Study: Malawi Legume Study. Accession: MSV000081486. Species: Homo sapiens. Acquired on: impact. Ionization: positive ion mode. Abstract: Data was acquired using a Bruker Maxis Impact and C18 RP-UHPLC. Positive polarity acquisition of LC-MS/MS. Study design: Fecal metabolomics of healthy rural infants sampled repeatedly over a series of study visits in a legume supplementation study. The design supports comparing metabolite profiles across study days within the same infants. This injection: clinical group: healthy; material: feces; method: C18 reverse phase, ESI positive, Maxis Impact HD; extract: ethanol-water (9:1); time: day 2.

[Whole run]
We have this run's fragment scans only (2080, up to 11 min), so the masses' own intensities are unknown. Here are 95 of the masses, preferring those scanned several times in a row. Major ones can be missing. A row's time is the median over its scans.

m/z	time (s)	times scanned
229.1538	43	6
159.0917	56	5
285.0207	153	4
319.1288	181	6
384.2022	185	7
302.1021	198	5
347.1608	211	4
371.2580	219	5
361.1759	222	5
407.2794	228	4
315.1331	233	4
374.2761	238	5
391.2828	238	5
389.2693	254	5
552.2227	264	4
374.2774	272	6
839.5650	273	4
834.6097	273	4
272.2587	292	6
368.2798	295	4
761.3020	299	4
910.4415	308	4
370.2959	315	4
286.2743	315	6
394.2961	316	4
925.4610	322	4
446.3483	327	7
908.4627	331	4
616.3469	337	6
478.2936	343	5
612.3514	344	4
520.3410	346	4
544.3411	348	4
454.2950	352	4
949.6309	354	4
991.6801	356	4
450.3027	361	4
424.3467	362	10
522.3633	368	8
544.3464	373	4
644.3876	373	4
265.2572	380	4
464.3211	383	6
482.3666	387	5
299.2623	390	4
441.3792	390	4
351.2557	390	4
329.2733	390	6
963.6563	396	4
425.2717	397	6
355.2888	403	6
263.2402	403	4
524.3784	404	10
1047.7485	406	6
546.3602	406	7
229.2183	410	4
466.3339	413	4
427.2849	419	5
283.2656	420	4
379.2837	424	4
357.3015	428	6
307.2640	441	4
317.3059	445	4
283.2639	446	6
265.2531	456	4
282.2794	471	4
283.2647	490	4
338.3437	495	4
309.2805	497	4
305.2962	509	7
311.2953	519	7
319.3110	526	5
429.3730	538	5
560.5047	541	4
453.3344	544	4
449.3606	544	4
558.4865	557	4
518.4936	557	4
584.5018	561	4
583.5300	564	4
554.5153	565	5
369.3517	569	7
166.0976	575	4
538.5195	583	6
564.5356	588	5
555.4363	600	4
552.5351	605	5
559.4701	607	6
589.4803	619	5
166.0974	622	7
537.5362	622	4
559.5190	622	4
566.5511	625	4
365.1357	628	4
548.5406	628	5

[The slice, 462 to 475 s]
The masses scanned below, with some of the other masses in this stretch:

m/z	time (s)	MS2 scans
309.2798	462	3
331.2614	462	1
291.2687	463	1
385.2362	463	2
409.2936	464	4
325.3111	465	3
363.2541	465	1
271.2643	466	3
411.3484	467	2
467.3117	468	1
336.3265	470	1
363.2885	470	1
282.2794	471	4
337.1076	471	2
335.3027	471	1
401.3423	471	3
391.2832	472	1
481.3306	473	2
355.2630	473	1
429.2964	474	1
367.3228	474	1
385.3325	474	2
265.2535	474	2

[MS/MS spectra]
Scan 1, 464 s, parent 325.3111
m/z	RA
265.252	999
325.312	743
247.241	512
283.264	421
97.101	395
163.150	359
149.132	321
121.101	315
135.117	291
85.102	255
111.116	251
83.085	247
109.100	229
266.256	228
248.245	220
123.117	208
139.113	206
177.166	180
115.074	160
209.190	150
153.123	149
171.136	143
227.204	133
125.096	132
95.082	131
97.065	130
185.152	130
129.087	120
Likely formula C21H40O2 ([M+H]+, ion C21H41O2+). (p = 0.87).
Assigned peaks:
- 325.312 C21H41O2+ precursor
- 283.264 C18H35O2+
- 265.252 C18H33O+
- 247.241 C18H31+
- 209.190 C14H25O+
- 185.152 C11H21O2+
- 171.136 C10H19O2+
- 149.132 C11H17+
- 139.113 C9H15O+
- 135.117 C10H15+
- 125.096 C8H13O+
- 123.117 C9H15+
- 121.101 C9H13+
- 115.074 C6H11O2+
- 111.116 C8H15+
- 109.100 C8H13+
- 97.101 C7H13+
- 97.065 C6H9O+
- 85.102 C6H13+
- 83.085 C6H11+

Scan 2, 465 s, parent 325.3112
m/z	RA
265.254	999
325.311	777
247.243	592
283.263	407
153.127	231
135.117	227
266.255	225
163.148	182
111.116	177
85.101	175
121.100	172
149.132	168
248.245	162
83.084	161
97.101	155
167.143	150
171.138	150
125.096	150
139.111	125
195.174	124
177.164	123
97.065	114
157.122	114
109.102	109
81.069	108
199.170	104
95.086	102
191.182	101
Likely formula C21H40O2 ([M+H]+, ion C21H41O2+). (p = 0.88).
Assigned peaks:
- 325.311 C21H41O2+ precursor
- 283.263 C18H35O2+
- 265.254 C18H33O+
- 247.243 C18H31+
- 199.170 C12H23O2+
- 195.174 C13H23O+
- 177.164 C13H21+
- 171.138 C10H19O2+
- 167.143 C11H19O+
- 163.148 C12H19+
- 157.122 C9H17O2+
- 153.127 C10H17O+
- 149.132 C11H17+
- 139.111 C9H15O+
- 135.117 C10H15+
- 125.096 C8H13O+
- 121.100 C9H13+
- 111.116 C8H15+
- 109.102 C8H13+
- 97.101 C7H13+
- 97.065 C6H9O+
- 95.086 C7H11+
- 85.101 C6H13+
- 83.084 C6H11+
- 81.069 C6H9+

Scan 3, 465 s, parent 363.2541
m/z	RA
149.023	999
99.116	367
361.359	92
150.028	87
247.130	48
[M+H]+ of C22H34O4; a weak lead is Diheptyl phthalate, CCCCCCCOC(=O)c1ccccc1C(=O)OCCCCCCC or something close to it. (p = 0.61). Likely class: Benzene and substituted derivatives. A better scan would help confirm this.
Assigned peaks:
- 149.023 C8H5O3+
- 99.116 C7H15+
Chance of each structure for C22H34O4 [M+H]+:
- Diheptyl phthalate, CCCCCCCOC(=O)c1ccccc1C(=O)OCCCCCCC: 13%
- not listed: 87%

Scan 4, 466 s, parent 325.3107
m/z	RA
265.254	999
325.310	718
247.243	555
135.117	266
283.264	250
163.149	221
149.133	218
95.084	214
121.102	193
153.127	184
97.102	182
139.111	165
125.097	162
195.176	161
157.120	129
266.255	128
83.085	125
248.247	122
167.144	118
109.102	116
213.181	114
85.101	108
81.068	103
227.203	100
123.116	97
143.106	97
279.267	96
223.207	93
Likely formula C21H40O2 ([M+H]+, ion C21H41O2+). (p = 0.87).
Assigned peaks:
- 325.310 C21H41O2+ precursor
- 283.264 C18H35O2+
- 279.267 C19H35O+
- 265.254 C18H33O+
- 247.243 C18H31+
- 223.207 C15H27O+
- 195.176 C13H23O+
- 167.144 C11H19O+
- 163.149 C12H19+
- 153.127 C10H17O+
- 149.133 C11H17+
- 143.106 C8H15O2+
- 139.111 C9H15O+
- 135.117 C10H15+
- 125.097 C8H13O+
- 123.116 C9H15+
- 121.102 C9H13+
- 109.102 C8H13+
- 97.102 C7H13+
- 95.084 C7H11+
- 85.101 C6H13+
- 83.085 C6H11+
- 81.068 C6H9+

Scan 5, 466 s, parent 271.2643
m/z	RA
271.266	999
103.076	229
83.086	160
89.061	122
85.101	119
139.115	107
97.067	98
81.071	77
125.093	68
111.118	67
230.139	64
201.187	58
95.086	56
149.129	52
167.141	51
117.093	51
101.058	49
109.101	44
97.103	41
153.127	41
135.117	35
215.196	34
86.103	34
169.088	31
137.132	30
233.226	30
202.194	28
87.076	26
Ion formula C17H35O2+; adduct and structure open. (p = 1.00).
Assigned peaks:
- 271.266 C17H35O2+ precursor
- 137.132 C10H17+
- 135.117 C10H15+
- 111.118 C8H15+
- 109.101 C8H13+
- 103.076 C5H11O2+
- 97.103 C7H13+
- 97.067 C6H9O+
- 95.086 C7H11+
- 85.101 C6H13+
- 83.086 C6H11+
- 81.071 C6H9+
Chance of each structure for C17H34O2 [M+H]+:
- Methyl hexadecanoate, CCCCCCCCCCCCCCCC(=O)OC: 11%
- not listed: 89%

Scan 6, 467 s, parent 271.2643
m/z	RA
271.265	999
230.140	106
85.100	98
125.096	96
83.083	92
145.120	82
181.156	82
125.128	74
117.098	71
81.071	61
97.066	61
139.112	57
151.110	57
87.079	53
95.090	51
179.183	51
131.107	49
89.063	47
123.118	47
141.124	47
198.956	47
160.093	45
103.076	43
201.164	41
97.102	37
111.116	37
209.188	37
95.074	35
Ion formula C17H35O2+; adduct and structure open.

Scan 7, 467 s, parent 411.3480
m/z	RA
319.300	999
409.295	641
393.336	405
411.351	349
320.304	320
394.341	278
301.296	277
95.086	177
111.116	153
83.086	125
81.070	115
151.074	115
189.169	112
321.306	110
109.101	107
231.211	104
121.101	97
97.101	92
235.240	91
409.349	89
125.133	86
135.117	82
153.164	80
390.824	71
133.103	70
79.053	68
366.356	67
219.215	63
Likely formula C25H46O4 ([M+H]+, ion C25H47O4+). (p = 0.71).
Assigned peaks:
- 411.351 C25H47O4+ precursor
- 393.336 C25H45O3+
- 319.300 C22H39O+
- 235.240 C17H31+
- 153.164 C11H21+
- 151.074 C9H11O2+
- 135.117 C10H15+
- 133.103 C10H13+
- 125.133 C9H17+
- 121.101 C9H13+
- 111.116 C8H15+
- 109.101 C8H13+
- 97.101 C7H13+
- 95.086 C7H11+
- 83.086 C6H11+
- 81.070 C6H9+
- 79.053 C6H7+

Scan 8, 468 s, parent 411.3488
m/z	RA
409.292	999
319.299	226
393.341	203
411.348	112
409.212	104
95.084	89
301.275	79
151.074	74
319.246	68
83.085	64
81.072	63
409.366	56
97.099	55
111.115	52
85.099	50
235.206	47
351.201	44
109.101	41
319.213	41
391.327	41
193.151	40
Tentative composition C25H47O4+. Much of the strong signal is not assigned to this ion.

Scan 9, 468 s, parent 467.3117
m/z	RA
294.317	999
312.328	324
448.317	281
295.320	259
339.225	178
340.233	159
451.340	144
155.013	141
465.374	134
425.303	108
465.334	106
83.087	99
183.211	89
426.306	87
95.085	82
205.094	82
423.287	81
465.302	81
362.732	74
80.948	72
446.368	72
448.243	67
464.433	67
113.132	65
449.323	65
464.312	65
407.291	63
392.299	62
Precursor loses C2H2O to 425.303. By mass alone: 113.132 C8H17+, 83.087 C6H11+. Formula candidates: C25H43N2O6+, score 0.10. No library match.

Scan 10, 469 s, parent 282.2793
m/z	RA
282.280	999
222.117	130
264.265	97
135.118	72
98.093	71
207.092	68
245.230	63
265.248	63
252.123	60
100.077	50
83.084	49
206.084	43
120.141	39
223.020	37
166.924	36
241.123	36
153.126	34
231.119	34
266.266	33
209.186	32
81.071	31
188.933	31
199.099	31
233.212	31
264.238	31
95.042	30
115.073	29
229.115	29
Tentative composition C18H36NO+.

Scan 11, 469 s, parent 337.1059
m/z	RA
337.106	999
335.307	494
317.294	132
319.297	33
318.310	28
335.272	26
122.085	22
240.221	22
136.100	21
Ion formula C18H18NaO5+; adduct and structure open. This ion alone may not settle the call.

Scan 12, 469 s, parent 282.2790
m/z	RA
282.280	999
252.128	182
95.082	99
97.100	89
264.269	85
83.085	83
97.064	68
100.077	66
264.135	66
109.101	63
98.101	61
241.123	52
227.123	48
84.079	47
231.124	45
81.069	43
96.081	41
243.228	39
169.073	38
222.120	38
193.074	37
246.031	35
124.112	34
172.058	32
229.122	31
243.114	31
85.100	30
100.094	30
Tentative composition C18H36NO+.

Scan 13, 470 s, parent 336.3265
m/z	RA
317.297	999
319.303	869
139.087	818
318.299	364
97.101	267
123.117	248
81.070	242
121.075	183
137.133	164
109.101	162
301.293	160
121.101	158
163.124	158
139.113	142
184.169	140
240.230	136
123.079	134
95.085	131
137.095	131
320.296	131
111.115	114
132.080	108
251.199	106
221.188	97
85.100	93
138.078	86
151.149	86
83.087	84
Ion formula C22H42NO+; adduct and structure open. A better scan would help confirm this. (p = 0.93).
Assigned peaks:
- 320.296 C21H38NO+
- 319.303 C22H39O+
- 240.230 C15H30NO+
- 221.188 C15H25O+
- 184.169 C11H22NO+
- 151.149 C11H19+
- 139.113 C9H15O+
- 137.133 C10H17+
- 137.095 C9H13O+
- 123.117 C9H15+
- 123.079 C8H11O+
- 121.101 C9H13+
- 111.115 C8H15+
- 109.101 C8H13+
- 97.101 C7H13+
- 95.085 C7H11+
- 85.100 C6H13+
- 83.087 C6H11+
- 81.070 C6H9+

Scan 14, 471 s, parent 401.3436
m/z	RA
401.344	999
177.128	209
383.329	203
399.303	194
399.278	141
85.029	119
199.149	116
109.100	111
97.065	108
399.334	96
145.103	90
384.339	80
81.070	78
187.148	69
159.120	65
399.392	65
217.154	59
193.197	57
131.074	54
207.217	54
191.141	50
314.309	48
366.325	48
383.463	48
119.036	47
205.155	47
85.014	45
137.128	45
Precursor loses H2O to 383.329. By mass alone: 85.029 C4H5O2+, 81.070 C6H9+. Formula: undetermined. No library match.

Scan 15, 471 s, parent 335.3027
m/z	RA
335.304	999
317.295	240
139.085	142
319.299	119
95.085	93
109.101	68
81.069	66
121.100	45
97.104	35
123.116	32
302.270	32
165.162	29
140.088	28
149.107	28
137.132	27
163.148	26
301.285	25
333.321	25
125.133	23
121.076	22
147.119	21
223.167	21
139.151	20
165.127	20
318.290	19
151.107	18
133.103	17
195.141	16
Tentative composition C21H39N2O+. A better scan would help confirm this. (p = 0.55).
Assigned peaks:
- 335.304 C21H39N2O+ precursor
- 317.295 C21H37N2+
- 165.162 C12H21+
- 165.127 C11H17O+
- 163.148 C12H19+
- 149.107 C9H13N2+
- 139.085 C7H11N2O+
- 137.132 C10H17+
- 133.103 C10H13+
- 125.133 C9H17+
- 123.116 C9H15+
- 121.100 C9H13+
- 121.076 C7H9N2+
- 109.101 C8H13+
- 95.085 C7H11+
- 81.069 C6H9+

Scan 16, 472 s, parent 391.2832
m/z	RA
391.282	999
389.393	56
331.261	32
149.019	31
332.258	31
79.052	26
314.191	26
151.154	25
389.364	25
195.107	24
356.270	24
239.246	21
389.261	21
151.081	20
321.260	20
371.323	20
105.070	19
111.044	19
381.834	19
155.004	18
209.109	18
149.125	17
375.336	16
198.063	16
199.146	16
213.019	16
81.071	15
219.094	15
Precursor loses C2H4O2 to 331.261. By mass alone: 81.071 C6H9+. Formula: undetermined. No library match.

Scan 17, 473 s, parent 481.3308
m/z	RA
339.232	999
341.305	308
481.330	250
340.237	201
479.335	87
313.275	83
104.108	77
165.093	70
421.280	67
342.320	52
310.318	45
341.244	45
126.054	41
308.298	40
By mass alone: 104.108 C5H14NO+. Formula candidates: C26H45N2O6+, score 0.15. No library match.

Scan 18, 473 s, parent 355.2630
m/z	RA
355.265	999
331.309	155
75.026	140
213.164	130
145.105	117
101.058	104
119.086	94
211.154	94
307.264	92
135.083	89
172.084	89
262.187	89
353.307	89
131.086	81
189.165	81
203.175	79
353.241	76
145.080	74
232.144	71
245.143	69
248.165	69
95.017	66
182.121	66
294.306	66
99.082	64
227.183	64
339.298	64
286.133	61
Ion formula C24H35O2+; adduct and structure open. A better scan would help confirm this.

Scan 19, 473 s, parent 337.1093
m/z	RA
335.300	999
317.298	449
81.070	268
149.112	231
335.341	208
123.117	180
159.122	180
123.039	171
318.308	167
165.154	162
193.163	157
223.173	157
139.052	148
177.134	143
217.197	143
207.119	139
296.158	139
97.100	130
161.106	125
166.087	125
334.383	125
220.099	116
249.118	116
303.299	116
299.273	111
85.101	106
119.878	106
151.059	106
Tentative composition C18H18NaO5+. A better scan would help confirm this.

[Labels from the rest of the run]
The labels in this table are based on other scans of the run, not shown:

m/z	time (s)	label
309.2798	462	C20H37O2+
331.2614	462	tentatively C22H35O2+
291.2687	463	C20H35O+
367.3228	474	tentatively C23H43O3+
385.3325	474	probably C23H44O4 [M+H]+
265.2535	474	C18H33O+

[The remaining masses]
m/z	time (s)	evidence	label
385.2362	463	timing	probably [M+Na]+ of the molecule that gives 363.2541 (tentatively Diheptyl phthalate or an isomer), usually a lab contaminant
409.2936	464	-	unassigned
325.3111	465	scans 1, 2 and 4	probably C21H40O2 [M+H]+
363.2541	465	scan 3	tentatively Diheptyl phthalate or an isomer, C22H34O4 [M+H]+, usually a lab contaminant
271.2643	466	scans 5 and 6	C17H35O2+
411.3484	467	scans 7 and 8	probably C25H46O4 [M+H]+
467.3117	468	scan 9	unassigned
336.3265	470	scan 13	probably C22H42NO+
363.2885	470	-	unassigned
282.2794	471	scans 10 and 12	tentatively C18H36NO+
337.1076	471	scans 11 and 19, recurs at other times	probably C18H18NaO5+ (perhaps background, or a peak's tail)
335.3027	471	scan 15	tentatively C21H39N2O+
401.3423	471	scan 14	unassigned
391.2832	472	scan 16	unassigned
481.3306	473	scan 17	unassigned
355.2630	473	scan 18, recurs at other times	probably C24H35O2+ (perhaps background, or a peak's tail)
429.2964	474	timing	probably [M+2Na-H]+ of the molecule that gives 385.3325 (C23H44O4)

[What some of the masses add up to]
- At 465 s, 2 masses probably come from one molecule, tentatively Diheptyl phthalate or an isomer (C22H34O4), usually a lab contaminant: 363.2541 [M+H]+ and 385.2362 [M+Na]+.
- At 474 s, 2 masses probably come from one molecule, C23H44O4: 385.3325 [M+H]+ and 429.2964 [M+2Na-H]+.